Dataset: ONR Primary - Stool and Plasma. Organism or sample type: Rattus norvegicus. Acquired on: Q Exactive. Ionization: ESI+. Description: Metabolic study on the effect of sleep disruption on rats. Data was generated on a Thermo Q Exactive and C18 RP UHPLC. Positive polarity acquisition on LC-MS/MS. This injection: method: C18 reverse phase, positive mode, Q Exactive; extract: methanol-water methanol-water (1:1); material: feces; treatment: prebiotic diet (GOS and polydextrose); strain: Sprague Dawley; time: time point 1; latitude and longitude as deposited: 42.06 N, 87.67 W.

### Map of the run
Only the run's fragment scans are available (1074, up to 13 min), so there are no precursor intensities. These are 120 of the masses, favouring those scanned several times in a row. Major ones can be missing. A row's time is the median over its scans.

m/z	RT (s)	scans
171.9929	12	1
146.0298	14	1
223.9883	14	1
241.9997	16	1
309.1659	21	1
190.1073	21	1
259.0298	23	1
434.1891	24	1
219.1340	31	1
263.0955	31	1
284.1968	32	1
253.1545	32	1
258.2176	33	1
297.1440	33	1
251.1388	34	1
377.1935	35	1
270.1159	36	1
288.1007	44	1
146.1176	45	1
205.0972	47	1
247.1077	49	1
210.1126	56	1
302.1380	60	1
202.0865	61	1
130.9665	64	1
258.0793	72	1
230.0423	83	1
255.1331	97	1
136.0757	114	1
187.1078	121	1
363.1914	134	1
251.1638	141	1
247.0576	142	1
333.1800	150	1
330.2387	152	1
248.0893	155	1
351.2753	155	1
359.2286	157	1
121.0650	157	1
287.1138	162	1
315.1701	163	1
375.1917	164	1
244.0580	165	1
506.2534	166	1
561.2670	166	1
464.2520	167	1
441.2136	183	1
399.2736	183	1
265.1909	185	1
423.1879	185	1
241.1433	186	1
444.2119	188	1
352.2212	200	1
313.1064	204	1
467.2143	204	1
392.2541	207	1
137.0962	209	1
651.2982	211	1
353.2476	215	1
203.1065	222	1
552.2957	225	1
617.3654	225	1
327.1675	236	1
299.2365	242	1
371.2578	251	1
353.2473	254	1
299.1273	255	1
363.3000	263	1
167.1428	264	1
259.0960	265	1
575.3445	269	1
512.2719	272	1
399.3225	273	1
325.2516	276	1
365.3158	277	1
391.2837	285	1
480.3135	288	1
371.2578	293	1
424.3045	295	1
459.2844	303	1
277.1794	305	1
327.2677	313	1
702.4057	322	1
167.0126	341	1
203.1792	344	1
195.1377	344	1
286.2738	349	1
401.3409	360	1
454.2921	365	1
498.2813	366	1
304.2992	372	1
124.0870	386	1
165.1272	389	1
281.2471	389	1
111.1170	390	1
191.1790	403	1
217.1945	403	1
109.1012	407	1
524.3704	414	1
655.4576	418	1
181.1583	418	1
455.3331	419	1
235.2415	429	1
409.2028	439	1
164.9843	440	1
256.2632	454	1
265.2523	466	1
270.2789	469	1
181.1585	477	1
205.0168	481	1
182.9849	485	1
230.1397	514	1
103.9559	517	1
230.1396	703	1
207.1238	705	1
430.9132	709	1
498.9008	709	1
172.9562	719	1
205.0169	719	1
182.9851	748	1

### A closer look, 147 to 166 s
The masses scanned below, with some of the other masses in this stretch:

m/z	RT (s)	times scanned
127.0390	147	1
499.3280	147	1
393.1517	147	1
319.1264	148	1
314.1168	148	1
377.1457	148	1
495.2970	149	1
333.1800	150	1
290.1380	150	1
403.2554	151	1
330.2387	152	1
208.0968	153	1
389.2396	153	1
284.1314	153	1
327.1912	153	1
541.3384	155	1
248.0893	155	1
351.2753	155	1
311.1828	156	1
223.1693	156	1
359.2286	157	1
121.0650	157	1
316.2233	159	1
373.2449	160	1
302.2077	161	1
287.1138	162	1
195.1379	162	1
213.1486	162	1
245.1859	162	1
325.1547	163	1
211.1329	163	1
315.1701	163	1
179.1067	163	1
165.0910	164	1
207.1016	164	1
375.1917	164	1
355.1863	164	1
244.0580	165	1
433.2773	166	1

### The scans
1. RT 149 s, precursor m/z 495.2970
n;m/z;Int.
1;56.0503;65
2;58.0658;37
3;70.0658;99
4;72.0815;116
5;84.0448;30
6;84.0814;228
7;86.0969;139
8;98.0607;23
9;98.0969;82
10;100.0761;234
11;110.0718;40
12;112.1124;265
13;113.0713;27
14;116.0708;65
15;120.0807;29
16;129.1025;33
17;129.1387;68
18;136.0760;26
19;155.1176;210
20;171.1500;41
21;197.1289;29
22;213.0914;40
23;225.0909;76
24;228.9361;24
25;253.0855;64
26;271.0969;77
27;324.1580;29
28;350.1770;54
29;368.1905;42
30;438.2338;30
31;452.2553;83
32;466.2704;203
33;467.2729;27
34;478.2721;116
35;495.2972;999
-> C28H39N4O4+; most likely C28H38N4O4 as [M+H]+. No structure assigned.
Structure candidates for C28H38N4O4 [M+H]+, most likely first:
- O=C1CC2NCCCNCCCCN(CCCN1)C(=O)CCc1ccc(O)c(c1)Oc1ccc2cc1 (in silico) 0.17
- O=C1CC2NCCCNCCCCN(CCCN1)C(=O)C(Cc1ccc(O)cc1)c1cc2ccc1O (in silico) 0.03
- something else 0.80

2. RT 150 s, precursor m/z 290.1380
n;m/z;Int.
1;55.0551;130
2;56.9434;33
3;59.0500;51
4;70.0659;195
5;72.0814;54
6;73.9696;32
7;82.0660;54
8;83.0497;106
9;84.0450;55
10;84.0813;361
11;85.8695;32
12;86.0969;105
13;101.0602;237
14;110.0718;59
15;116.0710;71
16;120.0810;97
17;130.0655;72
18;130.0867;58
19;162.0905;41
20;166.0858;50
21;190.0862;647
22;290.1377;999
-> Ion formula C16H20NO4+; adduct and structure open.

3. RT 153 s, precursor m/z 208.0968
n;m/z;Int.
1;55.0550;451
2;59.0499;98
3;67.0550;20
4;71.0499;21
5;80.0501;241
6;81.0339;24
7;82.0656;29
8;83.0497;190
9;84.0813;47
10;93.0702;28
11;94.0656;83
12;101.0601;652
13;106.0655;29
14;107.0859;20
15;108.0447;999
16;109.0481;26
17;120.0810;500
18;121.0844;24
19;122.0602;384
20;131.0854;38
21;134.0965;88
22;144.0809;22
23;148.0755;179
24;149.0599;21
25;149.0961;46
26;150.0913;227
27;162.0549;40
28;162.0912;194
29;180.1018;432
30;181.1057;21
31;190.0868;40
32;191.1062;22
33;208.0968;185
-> Ion formula C11H14NO3+; adduct and structure open.

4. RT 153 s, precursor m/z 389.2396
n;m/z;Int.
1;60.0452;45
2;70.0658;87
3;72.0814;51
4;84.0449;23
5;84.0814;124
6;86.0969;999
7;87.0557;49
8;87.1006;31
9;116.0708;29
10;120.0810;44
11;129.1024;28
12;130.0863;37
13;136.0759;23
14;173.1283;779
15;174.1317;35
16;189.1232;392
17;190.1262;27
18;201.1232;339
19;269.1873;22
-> C17H33N4O6+; most likely C17H32N4O6 as [M+H]+. No structure assigned. Class: Polypeptides.
Structure candidates for C17H32N4O6 [M+H]+, most likely first:
- CC(C)CC(NC(=O)C(N)CO)C(=O)NC(CC(C)C)C(=O)NCC(=O)O (in silico) 0.12
- CCC(C)C(NC(=O)C(N)CO)C(=O)NC(CC(C)C)C(=O)NCC(=O)O (in silico) 0.03
- something else 0.85

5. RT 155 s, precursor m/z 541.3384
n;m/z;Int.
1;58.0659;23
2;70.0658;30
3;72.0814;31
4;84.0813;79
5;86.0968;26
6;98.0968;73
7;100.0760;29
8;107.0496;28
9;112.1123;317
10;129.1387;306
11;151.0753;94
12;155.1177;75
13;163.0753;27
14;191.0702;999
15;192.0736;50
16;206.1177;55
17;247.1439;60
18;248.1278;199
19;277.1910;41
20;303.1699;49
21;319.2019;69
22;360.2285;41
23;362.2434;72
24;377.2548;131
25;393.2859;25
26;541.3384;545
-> C30H45N4O5+; most likely C30H44N4O5 as [M+H]+. No structure assigned.

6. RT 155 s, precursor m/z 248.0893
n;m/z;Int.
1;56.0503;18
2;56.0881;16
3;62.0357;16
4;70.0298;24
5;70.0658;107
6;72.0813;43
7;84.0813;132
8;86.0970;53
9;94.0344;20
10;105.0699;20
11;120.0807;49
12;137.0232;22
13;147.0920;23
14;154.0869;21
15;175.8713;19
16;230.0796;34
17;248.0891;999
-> Ion formula C11H15NNaO4+; adduct and structure open. Another ion of the same compound would help confirm this.

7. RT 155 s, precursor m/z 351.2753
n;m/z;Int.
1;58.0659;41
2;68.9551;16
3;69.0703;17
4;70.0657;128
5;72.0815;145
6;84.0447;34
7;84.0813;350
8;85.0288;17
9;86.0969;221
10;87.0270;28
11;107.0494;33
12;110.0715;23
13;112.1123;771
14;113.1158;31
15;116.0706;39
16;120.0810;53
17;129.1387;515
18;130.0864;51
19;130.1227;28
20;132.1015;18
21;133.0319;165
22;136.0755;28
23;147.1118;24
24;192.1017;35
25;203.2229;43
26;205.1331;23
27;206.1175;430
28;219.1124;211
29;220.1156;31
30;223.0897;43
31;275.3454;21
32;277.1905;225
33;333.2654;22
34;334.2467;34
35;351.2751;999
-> C19H35N4O2+; most likely C19H34N4O2 as [M+H]+. No structure assigned.
Structure candidates for C19H34N4O2 [M+H]+, most likely first:
- NCCCNCCCCNCCCNC(=O)CCc1ccc(O)cc1 0.42
- NCCCNCCCCNCCCNC(=O)CCc1ccccc1O 0.04
- something else 0.54

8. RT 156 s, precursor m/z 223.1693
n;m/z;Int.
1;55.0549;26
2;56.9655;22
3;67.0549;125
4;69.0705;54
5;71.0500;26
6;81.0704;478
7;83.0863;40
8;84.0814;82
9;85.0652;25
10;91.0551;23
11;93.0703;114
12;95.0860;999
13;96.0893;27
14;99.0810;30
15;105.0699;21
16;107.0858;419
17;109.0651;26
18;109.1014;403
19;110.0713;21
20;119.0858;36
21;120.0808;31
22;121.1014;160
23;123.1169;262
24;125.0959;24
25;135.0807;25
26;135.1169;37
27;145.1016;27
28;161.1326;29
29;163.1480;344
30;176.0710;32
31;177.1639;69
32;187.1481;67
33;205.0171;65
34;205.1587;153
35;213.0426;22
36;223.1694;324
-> Ion formula C14H23O2+; adduct and structure open.

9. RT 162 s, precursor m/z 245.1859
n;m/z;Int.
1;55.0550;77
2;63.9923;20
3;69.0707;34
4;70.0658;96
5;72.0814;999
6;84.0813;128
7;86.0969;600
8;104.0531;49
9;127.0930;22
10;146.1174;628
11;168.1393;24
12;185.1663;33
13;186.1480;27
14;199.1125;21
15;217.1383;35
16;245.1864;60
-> C12H25N2O3+; most likely C12H24N2O3 as [M+H]+. No structure assigned.

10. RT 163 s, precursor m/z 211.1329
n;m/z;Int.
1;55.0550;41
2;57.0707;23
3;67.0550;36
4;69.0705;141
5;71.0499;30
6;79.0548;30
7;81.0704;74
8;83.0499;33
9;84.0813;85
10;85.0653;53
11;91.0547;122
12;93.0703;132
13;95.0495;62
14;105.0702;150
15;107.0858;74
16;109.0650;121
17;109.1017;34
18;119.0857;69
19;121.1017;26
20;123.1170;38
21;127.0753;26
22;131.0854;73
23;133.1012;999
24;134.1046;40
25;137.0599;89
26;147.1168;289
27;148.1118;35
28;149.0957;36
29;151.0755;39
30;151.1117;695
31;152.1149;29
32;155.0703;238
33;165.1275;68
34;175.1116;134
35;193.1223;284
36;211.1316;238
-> [M+H]+, C12H18O3, CCC=CCC1C(=O)CCC1CC(=O)O, Jasmonic acid [level 2] Regioisomers cannot be ruled out by MS2.

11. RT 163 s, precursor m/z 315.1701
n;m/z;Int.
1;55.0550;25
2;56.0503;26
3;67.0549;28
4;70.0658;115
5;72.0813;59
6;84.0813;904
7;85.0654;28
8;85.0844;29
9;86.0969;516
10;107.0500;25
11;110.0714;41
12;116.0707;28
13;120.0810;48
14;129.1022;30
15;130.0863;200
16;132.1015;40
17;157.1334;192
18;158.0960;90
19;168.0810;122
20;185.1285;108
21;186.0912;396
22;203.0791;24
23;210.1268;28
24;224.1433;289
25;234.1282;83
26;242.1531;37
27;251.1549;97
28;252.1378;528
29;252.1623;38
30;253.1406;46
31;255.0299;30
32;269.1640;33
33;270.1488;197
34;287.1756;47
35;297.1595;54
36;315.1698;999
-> Ion formula C18H23N2O3+; adduct and structure open.

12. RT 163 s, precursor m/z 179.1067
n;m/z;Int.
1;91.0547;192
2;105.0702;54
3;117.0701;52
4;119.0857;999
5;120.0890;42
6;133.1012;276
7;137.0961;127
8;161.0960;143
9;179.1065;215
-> Level 3: related to the [M+H-H2O]+ ion of 3-hydroxy-4,6-nonadienoic acid, CCC=CC=CC(O)CC(=O)O, with +C2H2 (+26.0157 Da). Ion formula C11H15O2+. Most simply C2H2 more (two carbons and a double bond), position undetermined. The scaffold is a hypothesis.

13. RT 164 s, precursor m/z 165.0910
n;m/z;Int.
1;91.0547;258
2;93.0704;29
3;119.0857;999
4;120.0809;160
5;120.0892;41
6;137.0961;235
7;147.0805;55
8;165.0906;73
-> Level 4: C10H13O2+.

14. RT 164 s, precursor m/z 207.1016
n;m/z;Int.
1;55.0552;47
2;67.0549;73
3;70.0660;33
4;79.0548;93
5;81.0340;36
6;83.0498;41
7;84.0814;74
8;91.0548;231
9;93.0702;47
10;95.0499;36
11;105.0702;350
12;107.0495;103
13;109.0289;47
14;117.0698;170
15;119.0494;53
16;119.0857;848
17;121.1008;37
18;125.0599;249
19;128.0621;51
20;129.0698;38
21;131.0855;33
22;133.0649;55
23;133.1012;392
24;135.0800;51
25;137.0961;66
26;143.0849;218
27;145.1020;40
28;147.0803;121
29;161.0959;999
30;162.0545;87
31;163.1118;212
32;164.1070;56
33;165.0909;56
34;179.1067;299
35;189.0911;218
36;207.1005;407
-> Ion formula C12H15O3+; adduct and structure open.

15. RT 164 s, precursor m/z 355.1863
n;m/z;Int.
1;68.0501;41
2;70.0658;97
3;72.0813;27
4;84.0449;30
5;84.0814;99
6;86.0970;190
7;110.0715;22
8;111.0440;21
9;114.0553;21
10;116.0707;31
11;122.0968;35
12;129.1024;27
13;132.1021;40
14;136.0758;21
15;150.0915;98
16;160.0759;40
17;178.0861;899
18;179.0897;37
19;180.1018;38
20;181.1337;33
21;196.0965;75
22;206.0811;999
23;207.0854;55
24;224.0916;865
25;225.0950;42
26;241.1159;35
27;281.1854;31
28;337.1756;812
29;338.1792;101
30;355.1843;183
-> Ion formula probably C17H27N2O6+.

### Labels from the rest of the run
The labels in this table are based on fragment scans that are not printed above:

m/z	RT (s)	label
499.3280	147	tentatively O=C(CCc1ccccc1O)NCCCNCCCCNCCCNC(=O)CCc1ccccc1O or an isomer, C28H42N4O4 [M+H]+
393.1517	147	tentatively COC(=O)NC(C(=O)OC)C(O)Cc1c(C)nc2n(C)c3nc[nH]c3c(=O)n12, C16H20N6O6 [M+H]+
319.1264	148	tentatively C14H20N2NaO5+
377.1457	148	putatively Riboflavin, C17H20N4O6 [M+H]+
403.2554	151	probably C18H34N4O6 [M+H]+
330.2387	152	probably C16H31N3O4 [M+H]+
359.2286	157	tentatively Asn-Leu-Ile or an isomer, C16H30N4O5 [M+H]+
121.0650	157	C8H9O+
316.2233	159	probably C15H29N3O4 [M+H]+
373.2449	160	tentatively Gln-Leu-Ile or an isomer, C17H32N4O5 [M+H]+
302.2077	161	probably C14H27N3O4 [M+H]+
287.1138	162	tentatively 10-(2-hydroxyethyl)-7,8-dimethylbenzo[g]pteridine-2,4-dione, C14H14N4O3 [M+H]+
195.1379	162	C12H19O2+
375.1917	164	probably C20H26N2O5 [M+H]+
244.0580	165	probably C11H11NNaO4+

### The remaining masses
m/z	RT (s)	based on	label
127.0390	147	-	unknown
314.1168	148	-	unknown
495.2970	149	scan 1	probably C28H38N4O4 [M+H]+
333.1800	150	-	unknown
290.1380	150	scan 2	C16H20NO4+
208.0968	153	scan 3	C11H14NO3+
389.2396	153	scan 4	probably C17H32N4O6 [M+H]+
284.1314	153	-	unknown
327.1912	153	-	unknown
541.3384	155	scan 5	probably C30H44N4O5 [M+H]+
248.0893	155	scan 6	probably C11H15NNaO4+
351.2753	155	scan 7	probably C19H34N4O2 [M+H]+
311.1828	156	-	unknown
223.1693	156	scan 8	C14H23O2+
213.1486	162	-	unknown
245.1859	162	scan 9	probably C12H24N2O3 [M+H]+
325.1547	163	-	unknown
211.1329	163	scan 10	putatively Jasmonic acid, C12H18O3 [M+H]+
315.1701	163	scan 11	C18H23N2O3+
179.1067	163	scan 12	C11H15O2+
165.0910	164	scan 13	C10H13O2+
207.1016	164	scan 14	C12H15O3+
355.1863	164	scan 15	tentatively C17H27N2O6+
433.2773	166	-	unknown